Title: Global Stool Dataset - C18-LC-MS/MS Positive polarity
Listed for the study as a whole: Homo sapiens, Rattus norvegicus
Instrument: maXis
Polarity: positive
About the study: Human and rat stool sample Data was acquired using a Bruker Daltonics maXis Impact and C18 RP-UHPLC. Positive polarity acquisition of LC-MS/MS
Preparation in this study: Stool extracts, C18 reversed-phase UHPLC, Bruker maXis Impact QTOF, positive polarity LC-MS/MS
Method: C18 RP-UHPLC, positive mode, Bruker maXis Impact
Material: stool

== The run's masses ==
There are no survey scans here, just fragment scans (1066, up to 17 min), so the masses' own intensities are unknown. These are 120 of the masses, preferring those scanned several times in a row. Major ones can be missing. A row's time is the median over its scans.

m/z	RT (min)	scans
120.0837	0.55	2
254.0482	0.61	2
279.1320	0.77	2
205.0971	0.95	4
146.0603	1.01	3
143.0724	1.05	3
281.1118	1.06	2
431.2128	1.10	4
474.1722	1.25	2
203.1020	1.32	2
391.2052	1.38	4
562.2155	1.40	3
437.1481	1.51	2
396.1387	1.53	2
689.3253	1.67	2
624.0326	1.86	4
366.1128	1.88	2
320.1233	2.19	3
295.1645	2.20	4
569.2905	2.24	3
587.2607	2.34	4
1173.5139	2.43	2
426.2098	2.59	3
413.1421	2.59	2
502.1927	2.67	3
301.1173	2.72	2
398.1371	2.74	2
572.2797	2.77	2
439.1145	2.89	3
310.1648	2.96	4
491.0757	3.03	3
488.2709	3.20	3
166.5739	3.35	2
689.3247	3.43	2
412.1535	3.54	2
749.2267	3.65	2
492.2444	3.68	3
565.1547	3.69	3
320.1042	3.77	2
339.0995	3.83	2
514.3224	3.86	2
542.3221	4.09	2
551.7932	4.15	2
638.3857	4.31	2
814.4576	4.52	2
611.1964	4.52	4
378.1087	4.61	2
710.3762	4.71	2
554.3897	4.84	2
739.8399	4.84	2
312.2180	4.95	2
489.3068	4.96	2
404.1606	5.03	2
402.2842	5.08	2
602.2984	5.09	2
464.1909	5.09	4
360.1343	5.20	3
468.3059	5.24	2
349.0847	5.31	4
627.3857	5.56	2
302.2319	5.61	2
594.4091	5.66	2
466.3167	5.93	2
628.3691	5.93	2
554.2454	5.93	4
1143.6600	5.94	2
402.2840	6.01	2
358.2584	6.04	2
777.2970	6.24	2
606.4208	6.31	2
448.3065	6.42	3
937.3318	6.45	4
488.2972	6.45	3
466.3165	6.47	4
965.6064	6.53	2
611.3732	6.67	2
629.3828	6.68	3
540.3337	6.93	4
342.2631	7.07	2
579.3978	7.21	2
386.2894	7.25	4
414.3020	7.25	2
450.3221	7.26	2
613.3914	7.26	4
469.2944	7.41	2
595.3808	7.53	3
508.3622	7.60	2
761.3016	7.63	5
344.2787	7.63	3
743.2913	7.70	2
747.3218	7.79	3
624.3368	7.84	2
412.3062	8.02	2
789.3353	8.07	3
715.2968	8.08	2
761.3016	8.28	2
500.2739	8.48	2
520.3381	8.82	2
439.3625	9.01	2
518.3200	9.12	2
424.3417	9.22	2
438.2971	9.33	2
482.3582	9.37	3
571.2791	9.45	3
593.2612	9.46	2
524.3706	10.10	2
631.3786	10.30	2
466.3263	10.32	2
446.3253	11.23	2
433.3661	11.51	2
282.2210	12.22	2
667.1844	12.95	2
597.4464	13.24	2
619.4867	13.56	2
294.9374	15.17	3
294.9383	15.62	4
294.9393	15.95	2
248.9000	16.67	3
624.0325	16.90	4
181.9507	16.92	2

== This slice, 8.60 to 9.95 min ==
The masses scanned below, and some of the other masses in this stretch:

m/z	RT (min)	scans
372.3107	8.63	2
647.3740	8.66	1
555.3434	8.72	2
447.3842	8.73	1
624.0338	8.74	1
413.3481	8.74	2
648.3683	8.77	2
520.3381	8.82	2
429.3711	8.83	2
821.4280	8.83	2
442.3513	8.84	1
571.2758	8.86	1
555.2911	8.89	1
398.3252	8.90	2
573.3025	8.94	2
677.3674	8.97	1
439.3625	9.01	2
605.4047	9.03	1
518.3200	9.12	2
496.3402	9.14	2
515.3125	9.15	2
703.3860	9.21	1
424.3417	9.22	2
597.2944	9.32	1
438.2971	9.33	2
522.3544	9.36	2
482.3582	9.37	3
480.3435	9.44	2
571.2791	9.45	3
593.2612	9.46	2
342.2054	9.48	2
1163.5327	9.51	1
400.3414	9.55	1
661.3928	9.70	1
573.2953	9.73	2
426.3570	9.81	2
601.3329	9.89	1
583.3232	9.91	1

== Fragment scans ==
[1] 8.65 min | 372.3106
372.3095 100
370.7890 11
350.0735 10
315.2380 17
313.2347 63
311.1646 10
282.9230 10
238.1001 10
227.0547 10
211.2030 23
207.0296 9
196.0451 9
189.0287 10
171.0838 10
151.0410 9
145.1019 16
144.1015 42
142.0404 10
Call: Tentative composition C21H42NO4+.

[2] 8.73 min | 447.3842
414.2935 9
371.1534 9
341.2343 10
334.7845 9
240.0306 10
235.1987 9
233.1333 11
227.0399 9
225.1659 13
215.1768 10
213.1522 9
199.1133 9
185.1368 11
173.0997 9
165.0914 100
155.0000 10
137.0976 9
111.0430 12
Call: Tentative composition C29H51O3+. Confidence 0.66.
Ranked candidates for C29H50O3 [M+H]+: Tocopherylquinone, CC1=C(C)C(=O)C(CCC(C)(O)CCCC(C)CCCC(C)CCCC(C)C)=C(C)C1=O: 0.25 | 13-hydroxy-alpha-tocopherol, Cc1c(C)c2c(c(C)c1O)CCC(C)(CCCC(C)CCCC(C)CCCC(C)CO)O2: 0.09 | something else: 0.66
Assigned peaks: 111.0430 C6H7O2+ | 165.0914 C10H13O2+ | 199.1133 C14H15O+ | 215.1768 C16H23+

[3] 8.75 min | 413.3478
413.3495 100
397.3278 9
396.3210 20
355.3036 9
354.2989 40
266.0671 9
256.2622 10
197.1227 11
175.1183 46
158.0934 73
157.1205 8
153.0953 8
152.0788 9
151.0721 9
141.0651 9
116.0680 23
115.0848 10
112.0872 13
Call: Likely C16:0 N-Acyl Arginine, CCCCCCCCCCCCCCCC(=O)NC(CCCN=C(N)N)C(=O)O or a close isomer (C22H44N4O3, [M+H]+). Confidence 0.79. Class: Carboxylic acids and derivatives.
Assigned peaks: 112.0872 C5H10N3+ | 115.0848 C5H11N2O+ | 141.0651 C6H9N2O2+ | 175.1183 C6H15N4O2+ | 256.2622 C16H34NO+ | 354.2989 C21H40NO3+ loss of CH5N3 | 396.3210 C22H42N3O3+ loss of NH3 | 413.3495 C22H45N4O3+ (precursor)

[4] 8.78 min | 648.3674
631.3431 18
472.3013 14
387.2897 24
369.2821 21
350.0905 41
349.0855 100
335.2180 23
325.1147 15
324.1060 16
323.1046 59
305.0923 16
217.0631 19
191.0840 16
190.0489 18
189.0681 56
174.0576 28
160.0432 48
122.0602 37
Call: Ranked ion formulas (unconfirmed): C34H54N3O7S+, score 0.13. Precursor loses NH3 to 631.3431.

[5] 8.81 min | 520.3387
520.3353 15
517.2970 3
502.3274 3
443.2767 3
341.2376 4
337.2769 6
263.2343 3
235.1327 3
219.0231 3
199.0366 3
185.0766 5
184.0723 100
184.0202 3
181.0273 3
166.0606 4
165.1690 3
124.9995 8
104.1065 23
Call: [M+H]+ of LPC 18:2, C26H50NO7P (rule-based lipid annotation).
Assigned peaks: 104.1065 C5H14NO+ | 124.9995 C2H6O4P+ | 166.0606 C5H13NO3P+ | 184.0723 C5H15NO4P+ | 520.3353 C26H51NO7P+ (precursor)

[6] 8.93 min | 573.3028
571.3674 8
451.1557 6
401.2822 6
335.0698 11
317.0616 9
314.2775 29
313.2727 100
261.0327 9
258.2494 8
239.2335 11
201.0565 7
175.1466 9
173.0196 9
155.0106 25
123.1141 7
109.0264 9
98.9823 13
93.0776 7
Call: Likely the lipid LPI 16:0 (C25H49O12P, [M+H]+). Confidence 0.74.
Assigned peaks: 98.9823 H4O4P+ | 109.0264 C6H5O2+ | 173.0196 C3H10O6P+ | 175.1466 C13H19+ | 313.2727 C19H37O3+ | 317.0616 C9H18O10P+ | 335.0698 C9H20O11P+ | 401.2822 C22H42O4P+

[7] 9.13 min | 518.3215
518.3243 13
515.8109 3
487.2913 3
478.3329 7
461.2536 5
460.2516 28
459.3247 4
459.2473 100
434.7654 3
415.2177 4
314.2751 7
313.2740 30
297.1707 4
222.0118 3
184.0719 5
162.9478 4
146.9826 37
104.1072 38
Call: Lipid LPC 16:0 (C24H50NO7P, [M+Na]+); chains and positions are not fixed. Confidence 0.93.
Assigned peaks: 104.1072 C5H14NO+ | 313.2740 C19H37O3+ | 459.2473 C21H41NaO7P+ loss of C3H9N | 478.3329 C24H49NO6P+ loss of HNaO | 518.3243 C24H50NNaO7P+ (precursor)

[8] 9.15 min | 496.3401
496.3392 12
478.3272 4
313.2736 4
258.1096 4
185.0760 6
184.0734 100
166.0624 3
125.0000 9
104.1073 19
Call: Comes out with scan 7, and together they fit one molecule, C24H50NO7P, as [M+Na]+ there and [M+H]+ here. lysophosphatidylcholine; LPC 16:0; C24H50NO7P; [M+H]+. The spectrum gives chain length, not branching or attachment site.
Assigned peaks: 104.1073 C5H14NO+ | 125.0000 C2H6O4P+ | 478.3272 C24H49NO6P+ loss of H2O | 496.3392 C24H51NO7P+ (precursor)

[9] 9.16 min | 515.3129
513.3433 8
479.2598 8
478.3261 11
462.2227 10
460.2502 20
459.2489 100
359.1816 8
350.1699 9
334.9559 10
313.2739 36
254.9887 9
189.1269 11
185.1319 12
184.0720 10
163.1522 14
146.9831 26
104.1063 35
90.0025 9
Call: Tentative composition C29H48KO5+. This ion alone may not settle the call. Confidence 0.52.
Assigned peaks: 146.9831 C6H4KO2+ | 185.1319 C14H17+ | 189.1269 C13H17O+ | 313.2739 C19H37O3+ | 459.2489 C25H40KO5+ loss of C4H8

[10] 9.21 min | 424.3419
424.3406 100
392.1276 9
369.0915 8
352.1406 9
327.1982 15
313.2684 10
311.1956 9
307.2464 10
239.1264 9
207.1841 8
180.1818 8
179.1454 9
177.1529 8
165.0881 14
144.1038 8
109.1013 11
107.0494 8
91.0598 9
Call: Tentative composition C25H46NO4+. This scan alone may not settle the call.

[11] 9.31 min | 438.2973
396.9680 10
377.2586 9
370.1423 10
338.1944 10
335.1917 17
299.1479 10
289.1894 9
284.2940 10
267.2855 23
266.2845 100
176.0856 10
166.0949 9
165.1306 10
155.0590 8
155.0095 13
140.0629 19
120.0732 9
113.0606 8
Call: Tentatively the lipid LPE O-16:1 (C21H44NO6P, [M+H]+). This scan alone may not settle the call. Confidence 0.60.
Assigned peaks: 113.0606 C6H9O2+ | 155.0095 C3H8O5P+ | 266.2845 C18H36N+ | 284.2940 C18H38NO+ | 289.1894 C15H30O3P+

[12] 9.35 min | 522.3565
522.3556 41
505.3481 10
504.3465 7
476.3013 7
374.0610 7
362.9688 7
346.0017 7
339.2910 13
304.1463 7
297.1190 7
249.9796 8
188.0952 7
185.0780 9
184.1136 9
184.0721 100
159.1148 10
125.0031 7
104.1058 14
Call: [M+H]+ of LPC 18:1, C26H52NO7P (rule-based lipid annotation). The chain is known only by its carbons and double bonds.
Assigned peaks: 104.1058 C5H14NO+ | 159.1148 C12H15+ | 184.0721 C5H15NO4P+ | 504.3465 C26H51NO6P+ loss of H2O | 522.3556 C26H53NO7P+ (precursor)

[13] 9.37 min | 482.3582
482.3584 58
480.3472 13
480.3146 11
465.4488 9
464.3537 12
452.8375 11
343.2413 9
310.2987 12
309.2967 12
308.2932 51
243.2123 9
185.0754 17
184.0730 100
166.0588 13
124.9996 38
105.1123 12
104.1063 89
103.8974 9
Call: Likely the lipid LPC O-16:0 (C24H52NO6P, [M+H]+). This scan alone may not settle the call. Confidence 0.85.
Assigned peaks: 104.1063 C5H14NO+ | 124.9996 C2H6O4P+ | 184.0730 C5H15NO4P+ | 243.2123 C18H27+ | 464.3537 C24H51NO5P+ loss of H2O | 482.3584 C24H53NO6P+ (precursor)

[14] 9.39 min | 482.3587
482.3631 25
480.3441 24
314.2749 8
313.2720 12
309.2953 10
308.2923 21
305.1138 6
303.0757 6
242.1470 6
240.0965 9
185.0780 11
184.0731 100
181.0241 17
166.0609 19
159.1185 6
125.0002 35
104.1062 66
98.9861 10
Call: Tentatively the lipid LPC O-16:0 (C24H52NO6P, [M+H]+). Confidence 0.68.
Assigned peaks: 104.1062 C5H14NO+ | 125.0002 C2H6O4P+ | 166.0609 C5H13NO3P+ | 181.0241 C5H10O5P+ | 184.0731 C5H15NO4P+ | 240.0965 C8H19NO5P+ | 313.2720 C19H37O3+ | 482.3631 C24H53NO6P+ (precursor)

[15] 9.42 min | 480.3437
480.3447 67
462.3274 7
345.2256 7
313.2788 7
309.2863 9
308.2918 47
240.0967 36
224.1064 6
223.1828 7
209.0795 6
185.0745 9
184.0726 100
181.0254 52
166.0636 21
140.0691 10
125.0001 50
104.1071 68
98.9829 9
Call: Likely formula C24H50NO6P ([M+H]+, ion C24H51NO6P+). Confidence 0.93.
Assigned peaks: 98.9829 H4O4P+ | 104.1071 C5H14NO+ | 125.0001 C2H6O4P+ | 140.0691 C7H10NO2+ | 181.0254 C5H10O5P+ | 184.0726 C5H15NO4P+ | 240.0967 C8H19NO5P+ | 308.2918 C20H38NO+ | 480.3447 C24H51NO6P+ (precursor)

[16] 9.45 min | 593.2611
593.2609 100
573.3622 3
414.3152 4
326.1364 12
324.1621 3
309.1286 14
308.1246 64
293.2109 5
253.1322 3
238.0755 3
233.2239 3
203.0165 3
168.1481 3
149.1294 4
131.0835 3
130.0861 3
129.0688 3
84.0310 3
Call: The ion is C34H38N2NaO6+. This ion alone may not settle the call. Confidence 0.95.
Assigned peaks: 130.0861 C6H12NO2+ | 593.2609 C34H38N2NaO6+ (precursor)

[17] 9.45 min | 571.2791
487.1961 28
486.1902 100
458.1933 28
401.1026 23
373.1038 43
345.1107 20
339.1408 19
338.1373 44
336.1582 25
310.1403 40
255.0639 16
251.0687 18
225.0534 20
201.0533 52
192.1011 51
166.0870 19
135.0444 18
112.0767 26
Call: Tentatively O=C(C1C=CC(c2ccc3c(c2)OCO3)C(C=Cc2ccc3c(c2)OCO3)C1C(=O)N1CCCCC1)N1CCCCC1 or a related isomer (C34H38N2O6, [M+H]+). Confidence 0.51. Class: Benzodioxoles.
Ranked candidates for C34H38N2O6 [M+H]+: O=C(C1C=CC(c2ccc3c(c2)OCO3)C(C=Cc2ccc3c(c2)OCO3)C1C(=O)N1CCCCC1)N1CCCCC1: 0.29 | O=C(C1C=CC(c2ccc3c(c2)OCO3)C(C(=O)N2CCCCC2)C1C=Cc1ccc2c(c1)OCO2)N1CCCCC1: 0.13 | Pipercyclobutanamide A(rel), O=C(C=CC1C(C=Cc2ccc3c(c2)OCO3)C(C(=O)N2CCCCC2)C1c1ccc2c(c1)OCO2)N1CCCCC1: 0.05 | O=C(C=CC1C(c2ccc3c(c2)OCO3)C=CC(C(=O)N2CCCCC2)C1c1ccc2c(c1)OCO2)N1CCCCC1: 0.05 | O=C(C1C(C=Cc2ccc3c(c2)OCO3)C(C=Cc2ccc3c(c2)OCO3)C1C(=O)N1CCCCC1)N1CCCCC1: 0.03 | something else: 0.45
Assigned peaks: 112.0767 C6H10NO+ | 135.0444 C8H7O2+ | 166.0870 C9H12NO2+ | 192.1011 C11H14NO2+ | 201.0533 C12H9O3+ | 225.0534 C14H9O3+ | 251.0687 C16H11O3+ | 255.0639 C15H11O4+ | 336.1582 C21H22NO3+ | 338.1373 C20H20NO4+ | 373.1038 C23H17O5+ | 401.1026 C24H17O6+ | 458.1933 C28H28NO5+ | 486.1902 C29H28NO6+ loss of C5H11N

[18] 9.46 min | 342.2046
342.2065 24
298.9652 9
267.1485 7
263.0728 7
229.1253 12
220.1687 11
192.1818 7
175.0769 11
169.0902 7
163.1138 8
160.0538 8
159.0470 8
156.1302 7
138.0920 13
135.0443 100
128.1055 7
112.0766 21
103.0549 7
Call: The ion is C21H28NO3+. Confidence 0.95. Class: Benzodioxoles.
Assigned peaks: 103.0549 C8H7+ | 112.0766 C6H10NO+ | 128.1055 C7H14NO+ | 135.0443 C8H7O2+ | 138.0920 C8H12NO+ | 220.1687 C14H22NO+ | 342.2065 C21H28NO3+ (precursor)

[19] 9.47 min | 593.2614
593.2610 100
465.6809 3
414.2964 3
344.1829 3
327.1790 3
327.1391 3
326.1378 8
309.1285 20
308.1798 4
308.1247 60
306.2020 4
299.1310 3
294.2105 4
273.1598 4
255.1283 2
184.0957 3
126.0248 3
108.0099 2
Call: Elutes with scan 17, and the two masses fit one molecule, C34H38N2O6, as [M+H]+ there and [M+Na]+ here. That would make the ion C34H38N2NaO6+.
Assigned peaks: 255.1283 C10H20N2NaO4+ | 306.2020 C16H29NNaO3+ | 308.1798 C15H27NNaO4+ | 593.2610 C34H38N2NaO6+ (precursor)

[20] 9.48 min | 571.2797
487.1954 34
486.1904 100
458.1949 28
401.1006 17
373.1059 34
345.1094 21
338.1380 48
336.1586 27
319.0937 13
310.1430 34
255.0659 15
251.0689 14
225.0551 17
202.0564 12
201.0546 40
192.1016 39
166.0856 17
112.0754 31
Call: Tentatively O=C(C1C=CC(c2ccc3c(c2)OCO3)C(C=Cc2ccc3c(c2)OCO3)C1C(=O)N1CCCCC1)N1CCCCC1 or a related isomer (C34H38N2O6, [M+H]+). Confidence 0.51. Class: Benzodioxoles.
Ranked candidates for C34H38N2O6 [M+H]+: O=C(C1C=CC(c2ccc3c(c2)OCO3)C(C=Cc2ccc3c(c2)OCO3)C1C(=O)N1CCCCC1)N1CCCCC1: 0.29 | O=C(C1C=CC(c2ccc3c(c2)OCO3)C(C(=O)N2CCCCC2)C1C=Cc1ccc2c(c1)OCO2)N1CCCCC1: 0.13 | Pipercyclobutanamide A(rel), O=C(C=CC1C(C=Cc2ccc3c(c2)OCO3)C(C(=O)N2CCCCC2)C1c1ccc2c(c1)OCO2)N1CCCCC1: 0.05 | O=C(C=CC1C(c2ccc3c(c2)OCO3)C=CC(C(=O)N2CCCCC2)C1c1ccc2c(c1)OCO2)N1CCCCC1: 0.05 | O=C(C1C(C=Cc2ccc3c(c2)OCO3)C(C=Cc2ccc3c(c2)OCO3)C1C(=O)N1CCCCC1)N1CCCCC1: 0.03 | something else: 0.45
Assigned peaks: 112.0754 C6H10NO+ | 166.0856 C9H12NO2+ | 192.1016 C11H14NO2+ | 201.0546 C12H9O3+ | 225.0551 C14H9O3+ | 251.0689 C16H11O3+ | 255.0659 C15H11O4+ | 310.1430 C19H20NO3+ | 336.1586 C21H22NO3+ | 338.1380 C20H20NO4+ | 373.1059 C23H17O5+ | 401.1006 C24H17O6+ | 458.1949 C28H28NO5+ | 486.1904 C29H28NO6+ loss of C5H11N

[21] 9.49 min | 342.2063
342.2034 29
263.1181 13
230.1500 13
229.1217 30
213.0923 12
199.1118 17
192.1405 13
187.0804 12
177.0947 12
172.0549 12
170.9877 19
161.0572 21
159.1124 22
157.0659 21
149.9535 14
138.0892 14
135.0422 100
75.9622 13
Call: Tentative composition C21H28NO3+. Much of the strong signal is not assigned to this ion.

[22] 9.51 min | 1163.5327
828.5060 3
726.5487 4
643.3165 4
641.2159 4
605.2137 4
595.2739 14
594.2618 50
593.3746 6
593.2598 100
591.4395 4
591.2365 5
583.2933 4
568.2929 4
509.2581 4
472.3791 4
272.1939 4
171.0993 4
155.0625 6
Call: Elutes with scan 17, and together they fit one molecule, C34H38N2O6, as [M+H]+ there and [2M+Na]+ here. So this ion is probably C68H76N4NaO12+.

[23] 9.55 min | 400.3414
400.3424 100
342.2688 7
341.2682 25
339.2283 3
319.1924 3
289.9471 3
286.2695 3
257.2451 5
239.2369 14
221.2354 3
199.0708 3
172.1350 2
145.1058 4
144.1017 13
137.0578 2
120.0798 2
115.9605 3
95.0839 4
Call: The ion is C23H46NO4+. Confidence 1.00. Class: Fatty Acyls.
Assigned peaks: 95.0839 C7H11+ | 120.0798 C8H10N+ | 137.0578 C8H9O2+ | 144.1017 C7H14NO2+ | 239.2369 C16H31O+ | 257.2451 C16H33O2+ | 341.2682 C20H37O4+ loss of C3H9N | 400.3424 C23H46NO4+ (precursor)

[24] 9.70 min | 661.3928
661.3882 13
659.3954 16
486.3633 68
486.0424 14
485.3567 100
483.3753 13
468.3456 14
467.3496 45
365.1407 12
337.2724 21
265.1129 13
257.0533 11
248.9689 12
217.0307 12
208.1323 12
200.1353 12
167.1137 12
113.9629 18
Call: Tentative composition C35H58NaO10+. This scan alone may not settle the call. Confidence 0.75.
Assigned peaks: 217.0307 C6H10NaO7+ | 483.3753 C30H52NaO3+ | 485.3567 C29H50NaO4+ | 661.3882 C35H58NaO10+ (precursor)

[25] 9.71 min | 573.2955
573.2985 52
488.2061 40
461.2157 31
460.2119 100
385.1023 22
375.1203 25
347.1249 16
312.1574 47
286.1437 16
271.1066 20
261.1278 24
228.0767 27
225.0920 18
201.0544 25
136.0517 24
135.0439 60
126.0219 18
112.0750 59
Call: Tentative composition C34H41N2O6+. Confidence 0.58.
Ranked candidates for C34H40N2O6 [M+H]+: O=C(C1C=CC(c2ccc3c(c2)OCO3)C(C(=O)N2CCCCC2)C1CCc1ccc2c(c1)OCO2)N1CCCCC1: 0.22 | O=C(C=CC1C(CCc2ccc3c(c2)OCO3)C(C(=O)N2CCCCC2)C1c1ccc2c(c1)OCO2)N1CCCCC1: 0.06 | something else: 0.72
Assigned peaks: 112.0750 C6H10NO+ | 135.0439 C8H7O2+ | 201.0544 C12H9O3+ | 225.0920 C15H13O2+ | 261.1278 C19H17O+ | 271.1066 C15H15N2O3+ | 286.1437 C17H20NO3+ | 312.1574 C19H22NO3+ | 375.1203 C23H19O5+ | 385.1023 C24H17O5+ | 460.2119 C28H30NO5+ | 488.2061 C29H30NO6+ loss of C5H11N | 573.2985 C34H41N2O6+ (precursor)

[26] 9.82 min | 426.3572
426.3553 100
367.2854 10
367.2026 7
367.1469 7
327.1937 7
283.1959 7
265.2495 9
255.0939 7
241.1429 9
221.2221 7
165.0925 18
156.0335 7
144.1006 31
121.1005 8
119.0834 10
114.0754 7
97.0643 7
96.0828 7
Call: The ion is C25H48NO4+. This scan alone may not settle the call.

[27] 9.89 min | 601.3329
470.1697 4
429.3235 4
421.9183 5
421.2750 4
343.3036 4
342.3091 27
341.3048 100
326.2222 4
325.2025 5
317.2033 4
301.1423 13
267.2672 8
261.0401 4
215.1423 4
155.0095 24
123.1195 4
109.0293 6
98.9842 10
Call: Likely the lipid LPI 18:0 (C27H53O12P, [M+H]+). Confidence 0.72.
Assigned peaks: 98.9842 H4O4P+ | 109.0293 C6H5O2+ | 155.0095 C3H8O5P+ | 215.1423 C15H19O+ | 261.0401 C13H9O6+ | 267.2672 C18H35O+ | 325.2025 C18H29O5+ | 341.3048 C21H41O3+ | 421.2750 C21H41O8+

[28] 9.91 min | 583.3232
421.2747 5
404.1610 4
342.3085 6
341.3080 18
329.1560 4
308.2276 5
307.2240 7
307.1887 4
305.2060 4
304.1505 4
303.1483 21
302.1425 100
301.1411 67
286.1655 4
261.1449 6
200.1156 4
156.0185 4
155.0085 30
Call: Tentatively the lipid LPI 18:0 (C27H53O12P, [M+H-H2O]+). This ion alone may not settle the call. Confidence 0.56.
Assigned peaks: 155.0085 C3H8O5P+ | 261.1449 C16H21O3+ | 307.1887 C18H27O4+ | 307.2240 C19H31O3+ | 329.1560 C16H25O7+

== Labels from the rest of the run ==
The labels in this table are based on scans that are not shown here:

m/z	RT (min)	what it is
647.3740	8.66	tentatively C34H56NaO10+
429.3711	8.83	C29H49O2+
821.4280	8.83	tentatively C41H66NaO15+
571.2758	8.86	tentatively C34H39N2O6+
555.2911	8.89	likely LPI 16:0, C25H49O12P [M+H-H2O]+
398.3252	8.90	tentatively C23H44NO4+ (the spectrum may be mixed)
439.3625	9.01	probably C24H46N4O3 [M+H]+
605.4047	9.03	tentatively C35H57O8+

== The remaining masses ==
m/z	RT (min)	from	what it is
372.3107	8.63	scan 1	tentatively C21H42NO4+
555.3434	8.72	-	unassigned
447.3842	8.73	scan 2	tentatively C29H51O3+
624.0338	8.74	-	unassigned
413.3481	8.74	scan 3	likely C16:0 N-Acyl Arginine or an isomer, C22H44N4O3 [M+H]+
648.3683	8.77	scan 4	unassigned
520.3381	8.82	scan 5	LPC 18:2, C26H50NO7P [M+H]+
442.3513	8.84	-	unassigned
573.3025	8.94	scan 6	likely LPI 16:0, C25H49O12P [M+H]+
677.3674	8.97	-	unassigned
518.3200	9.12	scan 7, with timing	probably [M+Na]+ of the molecule that gives 496.3402 (LPC 16:0)
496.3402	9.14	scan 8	LPC 16:0, C24H50NO7P [M+H]+
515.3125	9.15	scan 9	tentatively C29H48KO5+
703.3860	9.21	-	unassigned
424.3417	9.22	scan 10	tentatively C25H46NO4+
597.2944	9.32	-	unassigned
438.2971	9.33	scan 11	tentatively LPE O-16:1, C21H44NO6P [M+H]+
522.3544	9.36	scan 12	LPC 18:1, C26H52NO7P [M+H]+
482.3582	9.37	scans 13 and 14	likely LPC O-16:0, C24H52NO6P [M+H]+
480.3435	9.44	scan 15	probably C24H50NO6P [M+H]+
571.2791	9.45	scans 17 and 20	tentatively O=C(C1C=CC(c2ccc3c(c2)OCO3)C(C=Cc2ccc3c(c2)OCO3)C1C(=O)N1CCCCC1)N1CCCCC1 or an isomer, C34H38N2O6 [M+H]+
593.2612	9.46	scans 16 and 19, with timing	probably [M+Na]+ of the molecule that gives 571.2791 (C34H38N2O6)
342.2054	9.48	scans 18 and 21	C21H28NO3+
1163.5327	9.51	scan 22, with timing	probably [2M+Na]+ of the molecule that gives 571.2791 (C34H38N2O6)
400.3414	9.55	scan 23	C23H46NO4+
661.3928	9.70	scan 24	tentatively C35H58NaO10+
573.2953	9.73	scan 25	tentatively C34H41N2O6+
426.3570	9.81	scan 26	probably C25H48NO4+
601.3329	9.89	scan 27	likely LPI 18:0, C27H53O12P [M+H]+
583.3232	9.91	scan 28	tentatively LPI 18:0, C27H53O12P [M+H-H2O]+

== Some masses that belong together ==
- At 9.14 min, 2 masses probably come from one molecule, LPC 16:0 (C24H50NO7P): 496.3402 [M+H]+ and 518.3200 [M+Na]+.
- At 9.45 min, 3 masses probably come from one molecule, tentatively O=C(C1C=CC(c2ccc3c(c2)OCO3)C(C=Cc2ccc3c(c2)OCO3)C1C(=O)N1CCCCC1)N1CCCCC1 or an isomer (C34H38N2O6): 571.2791 [M+H]+, 593.2612 [M+Na]+ and 1163.5327 [2M+Na]+.